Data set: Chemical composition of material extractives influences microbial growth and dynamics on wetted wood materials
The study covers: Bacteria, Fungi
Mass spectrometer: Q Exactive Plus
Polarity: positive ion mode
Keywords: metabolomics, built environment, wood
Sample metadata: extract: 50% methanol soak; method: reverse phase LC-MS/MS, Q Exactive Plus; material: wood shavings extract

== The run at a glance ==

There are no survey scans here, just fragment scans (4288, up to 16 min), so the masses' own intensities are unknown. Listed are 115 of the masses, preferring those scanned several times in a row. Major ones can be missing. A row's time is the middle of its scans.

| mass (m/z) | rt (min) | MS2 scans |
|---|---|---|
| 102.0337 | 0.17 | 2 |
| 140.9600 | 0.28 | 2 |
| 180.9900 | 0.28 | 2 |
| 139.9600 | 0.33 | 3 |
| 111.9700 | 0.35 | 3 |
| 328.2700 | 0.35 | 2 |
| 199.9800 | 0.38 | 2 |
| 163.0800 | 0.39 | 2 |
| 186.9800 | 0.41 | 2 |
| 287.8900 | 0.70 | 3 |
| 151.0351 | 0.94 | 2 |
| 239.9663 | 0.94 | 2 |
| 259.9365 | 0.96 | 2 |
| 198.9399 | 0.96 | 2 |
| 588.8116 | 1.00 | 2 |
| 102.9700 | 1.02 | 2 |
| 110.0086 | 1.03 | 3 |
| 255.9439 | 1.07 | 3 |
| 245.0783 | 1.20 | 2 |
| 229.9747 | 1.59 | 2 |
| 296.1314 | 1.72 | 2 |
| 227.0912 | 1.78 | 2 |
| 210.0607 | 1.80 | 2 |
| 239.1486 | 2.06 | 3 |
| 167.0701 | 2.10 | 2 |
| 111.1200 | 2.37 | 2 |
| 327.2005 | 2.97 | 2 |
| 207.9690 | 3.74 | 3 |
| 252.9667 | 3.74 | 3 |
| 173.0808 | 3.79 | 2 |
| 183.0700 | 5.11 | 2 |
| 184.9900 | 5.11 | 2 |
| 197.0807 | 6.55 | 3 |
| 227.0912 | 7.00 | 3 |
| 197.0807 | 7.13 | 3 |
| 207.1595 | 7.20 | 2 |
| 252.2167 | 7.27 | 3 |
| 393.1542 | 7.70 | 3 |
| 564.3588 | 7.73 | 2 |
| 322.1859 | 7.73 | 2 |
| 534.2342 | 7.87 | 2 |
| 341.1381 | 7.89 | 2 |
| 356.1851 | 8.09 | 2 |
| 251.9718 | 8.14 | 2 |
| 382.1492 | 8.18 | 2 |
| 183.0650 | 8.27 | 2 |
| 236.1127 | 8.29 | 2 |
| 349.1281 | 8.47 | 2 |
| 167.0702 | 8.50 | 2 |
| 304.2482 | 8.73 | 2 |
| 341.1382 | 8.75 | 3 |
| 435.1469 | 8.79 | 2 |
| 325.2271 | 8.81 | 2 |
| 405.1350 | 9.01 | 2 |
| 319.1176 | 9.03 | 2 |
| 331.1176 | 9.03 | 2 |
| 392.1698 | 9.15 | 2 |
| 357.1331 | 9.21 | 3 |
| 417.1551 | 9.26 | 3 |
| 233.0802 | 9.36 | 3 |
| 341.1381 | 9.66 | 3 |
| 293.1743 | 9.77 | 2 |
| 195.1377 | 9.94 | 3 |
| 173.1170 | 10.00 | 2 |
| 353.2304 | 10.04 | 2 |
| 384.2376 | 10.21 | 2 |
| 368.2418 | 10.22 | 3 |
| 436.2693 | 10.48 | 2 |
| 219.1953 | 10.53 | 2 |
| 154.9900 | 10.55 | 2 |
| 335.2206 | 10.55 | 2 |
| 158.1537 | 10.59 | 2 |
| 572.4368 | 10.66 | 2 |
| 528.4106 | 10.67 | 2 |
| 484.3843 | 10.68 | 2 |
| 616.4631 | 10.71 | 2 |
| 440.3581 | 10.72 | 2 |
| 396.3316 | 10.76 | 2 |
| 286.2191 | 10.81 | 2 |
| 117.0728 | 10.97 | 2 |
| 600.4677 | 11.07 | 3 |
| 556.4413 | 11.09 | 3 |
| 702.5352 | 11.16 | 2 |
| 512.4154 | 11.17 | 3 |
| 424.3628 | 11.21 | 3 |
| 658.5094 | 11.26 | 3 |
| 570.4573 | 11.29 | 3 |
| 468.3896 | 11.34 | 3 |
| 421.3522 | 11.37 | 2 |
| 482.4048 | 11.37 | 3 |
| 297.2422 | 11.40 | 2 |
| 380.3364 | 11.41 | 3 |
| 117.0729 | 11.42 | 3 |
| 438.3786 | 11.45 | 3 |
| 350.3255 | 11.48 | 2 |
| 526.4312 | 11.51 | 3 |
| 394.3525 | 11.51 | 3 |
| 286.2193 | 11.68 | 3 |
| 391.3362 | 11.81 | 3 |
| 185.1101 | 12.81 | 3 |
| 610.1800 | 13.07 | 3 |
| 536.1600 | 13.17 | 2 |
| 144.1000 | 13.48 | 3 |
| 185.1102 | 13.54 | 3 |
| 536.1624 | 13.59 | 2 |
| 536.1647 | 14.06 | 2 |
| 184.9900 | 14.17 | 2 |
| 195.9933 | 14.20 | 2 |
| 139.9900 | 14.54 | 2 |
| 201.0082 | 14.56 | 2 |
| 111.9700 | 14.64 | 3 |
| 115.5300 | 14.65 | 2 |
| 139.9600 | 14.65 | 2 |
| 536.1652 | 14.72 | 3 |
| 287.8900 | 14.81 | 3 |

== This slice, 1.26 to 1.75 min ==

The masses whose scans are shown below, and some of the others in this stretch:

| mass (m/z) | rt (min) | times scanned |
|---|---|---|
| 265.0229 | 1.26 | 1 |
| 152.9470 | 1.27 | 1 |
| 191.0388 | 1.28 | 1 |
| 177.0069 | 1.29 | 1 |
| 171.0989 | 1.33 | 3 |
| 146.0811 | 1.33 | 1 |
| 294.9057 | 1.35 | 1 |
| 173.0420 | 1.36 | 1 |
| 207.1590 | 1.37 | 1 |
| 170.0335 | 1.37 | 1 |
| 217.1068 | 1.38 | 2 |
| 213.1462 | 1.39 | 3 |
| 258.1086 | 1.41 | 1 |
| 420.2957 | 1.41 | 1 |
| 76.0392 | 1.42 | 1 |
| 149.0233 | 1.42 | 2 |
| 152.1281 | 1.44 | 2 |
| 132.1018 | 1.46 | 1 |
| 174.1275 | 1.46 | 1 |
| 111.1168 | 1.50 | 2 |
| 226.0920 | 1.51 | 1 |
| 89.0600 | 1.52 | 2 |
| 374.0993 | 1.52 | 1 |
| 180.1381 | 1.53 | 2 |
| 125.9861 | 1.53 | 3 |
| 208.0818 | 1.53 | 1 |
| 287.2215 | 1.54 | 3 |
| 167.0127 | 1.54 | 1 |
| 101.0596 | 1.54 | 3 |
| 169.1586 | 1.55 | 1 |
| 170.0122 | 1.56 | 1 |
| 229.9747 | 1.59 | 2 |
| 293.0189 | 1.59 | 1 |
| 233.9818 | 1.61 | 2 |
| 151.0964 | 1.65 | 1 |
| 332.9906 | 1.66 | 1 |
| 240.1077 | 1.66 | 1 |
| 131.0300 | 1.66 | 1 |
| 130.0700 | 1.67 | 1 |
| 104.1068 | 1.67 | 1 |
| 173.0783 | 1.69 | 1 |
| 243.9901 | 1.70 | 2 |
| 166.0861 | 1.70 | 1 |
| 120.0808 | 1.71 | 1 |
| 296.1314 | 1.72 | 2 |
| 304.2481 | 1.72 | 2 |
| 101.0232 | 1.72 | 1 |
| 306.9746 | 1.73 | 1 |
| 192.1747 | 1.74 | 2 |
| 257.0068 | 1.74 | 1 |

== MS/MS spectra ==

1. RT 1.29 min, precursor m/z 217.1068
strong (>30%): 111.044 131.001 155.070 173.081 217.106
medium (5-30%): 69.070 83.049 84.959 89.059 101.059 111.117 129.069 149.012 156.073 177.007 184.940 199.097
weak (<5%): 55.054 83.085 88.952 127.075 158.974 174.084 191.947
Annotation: The ion is C10H17O5+.
Fragment ions: m/z 69.070 C5H9+; m/z 83.049 C5H7O+; m/z 89.059 C4H9O2+; m/z 101.059 C5H9O2+; m/z 111.044 C6H7O2+; m/z 111.117 C8H15+; m/z 155.070 C8H11O3+ loss of C2H6O2; m/z 173.081 C8H13O4+ loss of C2H4O; m/z 199.097 C10H15O4+ loss of H2O; m/z 217.106 precursor

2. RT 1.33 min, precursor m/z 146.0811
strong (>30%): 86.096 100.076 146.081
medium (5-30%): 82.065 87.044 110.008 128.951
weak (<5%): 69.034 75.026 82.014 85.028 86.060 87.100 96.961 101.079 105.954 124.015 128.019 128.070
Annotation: Likely formula C6H11NO3 ([M+H]+, ion C6H12NO3+). Likely class: Carboxylic acids and derivatives.
Fragment ions: m/z 82.065 C5H8N+ loss of CH2O2 + H2O; m/z 85.028 C4H5O2+ loss of C2H7NO; m/z 87.044 C4H7O2+ loss of C2H5NO; m/z 100.076 C5H10NO+ loss of CH2O2; m/z 128.070 C6H10NO2+ loss of H2O; m/z 146.081 precursor
Structure candidates for C6H11NO3 [M+H]+, most likely first: CN1CC(O)CC1C(=O)O: 4%; O=C(O)C1CCC(O)CN1: 3%; 6-amino-2-oxohexanoic acid, NCCCCC(=O)C(=O)O: 3%; other: 90%

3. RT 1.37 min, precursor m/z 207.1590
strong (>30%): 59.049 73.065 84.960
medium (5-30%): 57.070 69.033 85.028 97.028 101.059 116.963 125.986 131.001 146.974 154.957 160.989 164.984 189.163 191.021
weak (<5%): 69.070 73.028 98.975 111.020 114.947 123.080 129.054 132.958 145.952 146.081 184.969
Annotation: Likely formula C10H22O4 ([M+H]+, ion C10H23O4+).
Fragment ions: m/z 57.070 C4H9+; m/z 59.049 C3H7O+; m/z 69.033 C4H5O+; m/z 69.070 C5H9+; m/z 73.028 C3H5O2+; m/z 73.065 C4H9O+; m/z 85.028 C4H5O2+; m/z 101.059 C5H9O2+; m/z 123.080 C8H11O+
Structure candidates for C10H22O4 [M+H]+, most likely first: COCC(C)OCC(C)OCC(C)O: 17%; 2-[2-(2-methoxypropoxy)propoxy]propan-1-ol, COC(C)COC(C)COC(C)CO: 4%; 1-[2-(2-methoxypropoxy)propoxy]propan-2-ol, COC(C)COC(C)COCC(C)O: 3%; other: 76%

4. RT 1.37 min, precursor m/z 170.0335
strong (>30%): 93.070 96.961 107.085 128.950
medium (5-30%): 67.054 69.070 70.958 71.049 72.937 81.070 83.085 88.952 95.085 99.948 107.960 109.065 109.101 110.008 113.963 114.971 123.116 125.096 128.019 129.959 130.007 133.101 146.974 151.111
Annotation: No confident formula. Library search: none.

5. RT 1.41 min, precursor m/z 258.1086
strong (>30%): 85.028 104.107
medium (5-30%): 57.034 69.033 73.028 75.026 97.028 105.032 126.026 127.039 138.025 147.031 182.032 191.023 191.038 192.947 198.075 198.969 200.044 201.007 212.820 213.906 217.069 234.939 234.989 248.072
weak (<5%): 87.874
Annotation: By mass alone: 127.039 C6H7O3+, 104.107 C5H14NO+, 85.028 C4H5O2+, 73.028 C3H5O2+, 57.034 C3H5O+. Commonly read as 104.107 (choline), though other structures fit. Ranked ion formulas (unconfirmed): C10H16N3O5+ 0.18. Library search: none.

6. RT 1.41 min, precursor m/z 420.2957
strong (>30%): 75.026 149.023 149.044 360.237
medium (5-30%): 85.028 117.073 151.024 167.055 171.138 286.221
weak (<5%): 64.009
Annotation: By mass alone: 171.138 C10H19O2+, 85.028 C4H5O2+. No confident formula. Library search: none.

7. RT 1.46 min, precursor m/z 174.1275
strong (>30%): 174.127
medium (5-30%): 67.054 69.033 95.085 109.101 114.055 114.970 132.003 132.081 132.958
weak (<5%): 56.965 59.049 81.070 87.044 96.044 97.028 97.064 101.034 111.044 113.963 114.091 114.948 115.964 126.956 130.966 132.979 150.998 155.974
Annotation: Ion formula probably C12H16N+.

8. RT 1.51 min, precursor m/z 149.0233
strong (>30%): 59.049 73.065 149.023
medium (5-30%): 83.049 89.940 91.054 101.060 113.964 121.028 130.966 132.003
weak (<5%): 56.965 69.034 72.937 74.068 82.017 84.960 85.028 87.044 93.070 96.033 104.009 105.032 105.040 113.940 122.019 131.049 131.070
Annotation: Ion formula probably C8H5O3+. A better scan would help confirm this. Some main peaks are unassigned, so the spectrum may be mixed.

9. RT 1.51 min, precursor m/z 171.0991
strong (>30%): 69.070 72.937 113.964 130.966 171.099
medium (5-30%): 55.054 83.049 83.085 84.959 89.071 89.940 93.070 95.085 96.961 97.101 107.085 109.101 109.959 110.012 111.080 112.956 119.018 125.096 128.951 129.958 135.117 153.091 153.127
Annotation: No confident formula. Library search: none.

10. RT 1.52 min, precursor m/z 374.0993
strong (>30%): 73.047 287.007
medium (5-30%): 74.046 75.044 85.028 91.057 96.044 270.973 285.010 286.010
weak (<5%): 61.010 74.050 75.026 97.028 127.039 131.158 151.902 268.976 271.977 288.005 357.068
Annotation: Likely metal adduct ion.

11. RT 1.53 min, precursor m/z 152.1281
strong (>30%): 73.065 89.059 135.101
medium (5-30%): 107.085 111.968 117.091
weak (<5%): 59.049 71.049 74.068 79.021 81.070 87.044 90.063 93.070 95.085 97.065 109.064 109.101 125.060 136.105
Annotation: Tentatively 2-(2-Ethoxyethoxy)ethanol, CCOCCOCCO (C6H14O3, [M+NH4]+). Likely class: Organooxygen compounds.
Fragment ions: m/z 59.049 C3H7O+; m/z 73.065 C4H9O+; m/z 89.059 C4H9O2+; m/z 117.091 C6H13O2+ loss of H2O + NH3; m/z 135.101 C6H15O3+ loss of NH3
Structure candidates for C6H14O3 [M+NH4]+, most likely first: 2-(2-Ethoxyethoxy)ethanol, CCOCCOCCO: 50%; other: 50%

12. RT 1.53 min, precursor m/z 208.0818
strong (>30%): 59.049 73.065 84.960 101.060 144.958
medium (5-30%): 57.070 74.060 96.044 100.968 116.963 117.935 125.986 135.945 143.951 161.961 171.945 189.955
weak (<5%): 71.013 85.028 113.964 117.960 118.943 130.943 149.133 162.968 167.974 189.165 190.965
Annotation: The ion is C7H14NO6+. A better scan would help confirm this. Some main peaks are unassigned, so the spectrum may be mixed.

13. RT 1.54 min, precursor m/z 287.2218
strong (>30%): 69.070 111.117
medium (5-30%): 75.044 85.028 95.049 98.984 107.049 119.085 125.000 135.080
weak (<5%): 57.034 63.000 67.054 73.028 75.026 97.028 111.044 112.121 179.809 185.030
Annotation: Tentatively 2,2,4-Trimethyl-1,3-pentadienol diisobutyrate, CC(C)C(=O)OCC(C)(C)C(OC(=O)C(C)C)C(C)C (C16H30O4, [M+H]+). Likely class: Carboxylic acids and derivatives.
Fragment ions: m/z 69.070 C5H9+; m/z 75.044 C3H7O2+; m/z 85.028 C4H5O2+; m/z 95.049 C6H7O+; m/z 107.049 C7H7O+; m/z 111.117 C8H15+; m/z 119.085 C9H11+; m/z 135.080 C9H11O+
Structure candidates for C16H30O4 [M+H]+, most likely first: 2,2,4-Trimethyl-1,3-pentadienol diisobutyrate, CC(C)C(=O)OCC(C)(C)C(OC(=O)C(C)C)C(C)C: 57%; other: 43%

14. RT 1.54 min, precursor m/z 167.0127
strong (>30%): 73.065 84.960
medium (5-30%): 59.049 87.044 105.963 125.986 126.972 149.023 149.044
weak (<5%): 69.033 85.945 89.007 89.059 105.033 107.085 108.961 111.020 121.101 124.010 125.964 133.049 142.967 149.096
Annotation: By mass alone: 59.049 C3H7O+. No confident formula. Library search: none.

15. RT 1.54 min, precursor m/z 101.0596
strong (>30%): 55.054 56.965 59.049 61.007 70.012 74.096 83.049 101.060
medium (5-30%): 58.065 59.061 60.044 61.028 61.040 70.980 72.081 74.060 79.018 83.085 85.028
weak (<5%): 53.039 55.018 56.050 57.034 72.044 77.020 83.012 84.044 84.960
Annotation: Likely formula C5H8O2 ([M+H]+, ion C5H9O2+).

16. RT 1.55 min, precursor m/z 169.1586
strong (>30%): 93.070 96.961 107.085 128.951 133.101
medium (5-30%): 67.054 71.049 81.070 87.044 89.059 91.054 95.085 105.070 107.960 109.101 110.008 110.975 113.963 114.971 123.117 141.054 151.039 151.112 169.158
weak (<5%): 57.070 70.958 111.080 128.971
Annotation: Likely formula C11H20O ([M+H]+, ion C11H21O+). Some main peaks are unassigned, so the spectrum may be mixed.

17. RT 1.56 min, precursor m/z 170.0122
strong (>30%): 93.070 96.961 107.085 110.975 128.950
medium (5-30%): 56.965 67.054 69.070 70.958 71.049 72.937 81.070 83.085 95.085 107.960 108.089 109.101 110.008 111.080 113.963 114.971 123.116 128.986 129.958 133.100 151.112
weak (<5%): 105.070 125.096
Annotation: No confident formula. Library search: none.

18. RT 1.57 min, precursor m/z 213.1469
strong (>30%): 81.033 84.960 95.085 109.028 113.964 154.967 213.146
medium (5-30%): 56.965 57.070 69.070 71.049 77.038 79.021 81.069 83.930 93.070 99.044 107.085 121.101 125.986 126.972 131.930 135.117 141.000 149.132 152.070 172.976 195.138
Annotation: Ion formula probably C10H22NaO3+. Another ion of the same compound would help confirm this.

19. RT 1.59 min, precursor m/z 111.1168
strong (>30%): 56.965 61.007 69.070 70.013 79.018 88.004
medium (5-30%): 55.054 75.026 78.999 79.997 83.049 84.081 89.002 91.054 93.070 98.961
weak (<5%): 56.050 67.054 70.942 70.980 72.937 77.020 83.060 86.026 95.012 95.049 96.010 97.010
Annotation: Ion formula probably C8H15+. Another ion of the same compound would help confirm this. Some main peaks are unassigned, so the spectrum may be mixed.

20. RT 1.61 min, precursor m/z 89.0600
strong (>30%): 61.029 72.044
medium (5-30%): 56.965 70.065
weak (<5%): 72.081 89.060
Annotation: Losses from the precursor: C2H4 to 61.029. By mass alone: 61.029 C2H5O2+. No confident formula. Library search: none.

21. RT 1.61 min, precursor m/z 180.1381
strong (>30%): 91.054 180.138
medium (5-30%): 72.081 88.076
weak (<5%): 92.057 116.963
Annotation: The ion is C11H18NO+.
Fragment ions: m/z 72.081 C4H10N+; m/z 88.076 C4H10NO+ loss of C7H8; m/z 91.054 C7H7+ loss of C4H11NO; m/z 180.138 precursor

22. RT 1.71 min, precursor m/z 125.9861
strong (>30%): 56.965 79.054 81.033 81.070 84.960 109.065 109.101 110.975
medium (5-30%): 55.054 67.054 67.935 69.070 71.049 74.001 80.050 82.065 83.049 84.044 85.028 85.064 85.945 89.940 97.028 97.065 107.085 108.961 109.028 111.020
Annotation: No confident formula. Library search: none.

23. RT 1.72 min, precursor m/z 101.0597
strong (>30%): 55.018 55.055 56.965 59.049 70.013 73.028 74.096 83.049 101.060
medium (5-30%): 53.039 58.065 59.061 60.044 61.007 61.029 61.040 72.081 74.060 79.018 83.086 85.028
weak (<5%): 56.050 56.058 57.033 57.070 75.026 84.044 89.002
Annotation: Likely formula C5H8O2 ([M+H]+, ion C5H9O2+).
Fragment ions: m/z 53.039 C4H5+ loss of CH4O2; m/z 55.018 C3H3O+ loss of C2H6O; m/z 55.055 C4H7+ loss of CH2O2; m/z 59.049 C3H7O+ loss of C2H2O; m/z 61.029 C2H5O2+ loss of C3H4; m/z 73.028 C3H5O2+ loss of C2H4; m/z 83.049 C5H7O+ loss of H2O; m/z 85.028 C4H5O2+ loss of CH4; m/z 101.060 precursor
Structure candidates for C5H8O2 [M+H]+, most likely first: Acetylacetone, CC(=O)CC(C)=O: 25%; 4-Oxopentanal, CC(=O)CCC=O: 11%; Glutaraldehyde, O=CCCCC=O: 7%; 5-valerolactone, O=C1CCCCO1: 6%; other: 51%

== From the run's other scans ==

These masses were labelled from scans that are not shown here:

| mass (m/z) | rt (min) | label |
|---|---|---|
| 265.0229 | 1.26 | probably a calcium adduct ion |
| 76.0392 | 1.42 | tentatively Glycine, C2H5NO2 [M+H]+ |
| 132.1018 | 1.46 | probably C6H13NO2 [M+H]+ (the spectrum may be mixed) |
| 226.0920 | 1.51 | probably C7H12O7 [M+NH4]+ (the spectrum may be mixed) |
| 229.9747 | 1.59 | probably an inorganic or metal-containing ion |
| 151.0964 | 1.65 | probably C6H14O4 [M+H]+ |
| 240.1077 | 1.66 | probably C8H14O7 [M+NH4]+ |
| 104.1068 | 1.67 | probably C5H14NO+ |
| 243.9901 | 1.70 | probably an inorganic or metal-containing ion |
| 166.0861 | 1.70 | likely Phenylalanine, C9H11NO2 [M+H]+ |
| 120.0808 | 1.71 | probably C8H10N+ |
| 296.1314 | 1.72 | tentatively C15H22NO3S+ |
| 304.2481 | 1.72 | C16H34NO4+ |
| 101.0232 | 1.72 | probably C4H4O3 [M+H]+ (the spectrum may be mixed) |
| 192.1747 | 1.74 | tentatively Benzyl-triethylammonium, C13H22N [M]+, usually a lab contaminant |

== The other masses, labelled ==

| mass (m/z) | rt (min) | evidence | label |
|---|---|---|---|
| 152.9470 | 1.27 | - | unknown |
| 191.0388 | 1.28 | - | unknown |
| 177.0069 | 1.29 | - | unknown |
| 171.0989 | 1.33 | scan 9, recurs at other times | unknown (perhaps background, or a peak's tail) |
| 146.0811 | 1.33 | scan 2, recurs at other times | probably C6H11NO3 [M+H]+ (perhaps background, or a peak's tail) |
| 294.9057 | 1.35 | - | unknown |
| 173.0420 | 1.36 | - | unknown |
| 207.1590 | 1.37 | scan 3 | probably C10H22O4 [M+H]+ |
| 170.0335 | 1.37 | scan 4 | unknown |
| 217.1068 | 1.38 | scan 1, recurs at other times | C10H17O5+ (perhaps background, or a peak's tail) |
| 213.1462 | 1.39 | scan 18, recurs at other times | tentatively C10H22NaO3+ (perhaps background, or a peak's tail) |
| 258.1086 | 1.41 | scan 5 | unknown |
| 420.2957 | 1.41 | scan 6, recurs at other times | unknown (perhaps background, or a peak's tail) |
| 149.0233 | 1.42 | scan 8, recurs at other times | tentatively C8H5O3+ (the spectrum may be mixed) (perhaps background, or a peak's tail) |
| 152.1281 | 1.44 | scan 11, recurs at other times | tentatively 2-(2-Ethoxyethoxy)ethanol, C6H14O3 [M+NH4]+, usually a lab contaminant (perhaps background, or a peak's tail) |
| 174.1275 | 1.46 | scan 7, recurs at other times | tentatively C12H16N+ (perhaps background, or a peak's tail) |
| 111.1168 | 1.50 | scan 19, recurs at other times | tentatively C8H15+ (the spectrum may be mixed) (perhaps background, or a peak's tail) |
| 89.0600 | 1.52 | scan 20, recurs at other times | unknown (perhaps background, or a peak's tail) |
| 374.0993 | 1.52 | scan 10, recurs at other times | probably a metal adduct ion (perhaps background, or a peak's tail) |
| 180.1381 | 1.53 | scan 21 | C11H18NO+ |
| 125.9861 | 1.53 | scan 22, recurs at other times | unknown (perhaps background, or a peak's tail) |
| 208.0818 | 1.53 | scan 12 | probably C7H14NO6+ (the spectrum may be mixed) |
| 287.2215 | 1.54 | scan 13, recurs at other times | tentatively 2,2,4-Trimethyl-1,3-pentadienol diisobutyrate, C16H30O4 [M+H]+, usually a lab contaminant (perhaps background, or a peak's tail) |
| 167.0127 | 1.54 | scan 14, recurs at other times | unknown (perhaps background, or a peak's tail) |
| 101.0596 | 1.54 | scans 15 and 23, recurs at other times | probably C5H8O2 [M+H]+ (perhaps background, or a peak's tail) |
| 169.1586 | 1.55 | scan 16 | probably C11H20O [M+H]+ (the spectrum may be mixed) |
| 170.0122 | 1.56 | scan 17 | unknown |
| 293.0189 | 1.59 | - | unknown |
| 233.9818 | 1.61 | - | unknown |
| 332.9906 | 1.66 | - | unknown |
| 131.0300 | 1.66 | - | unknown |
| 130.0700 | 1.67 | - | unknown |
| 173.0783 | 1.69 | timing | probably [M+Na]+ of the molecule that gives 151.0964 (C6H14O4) |
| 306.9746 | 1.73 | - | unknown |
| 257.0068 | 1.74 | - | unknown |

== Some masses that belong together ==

- At 1.65 min, 2 masses probably come from one molecule, C6H14O4: 151.0964 [M+H]+ and 173.0783 [M+Na]+.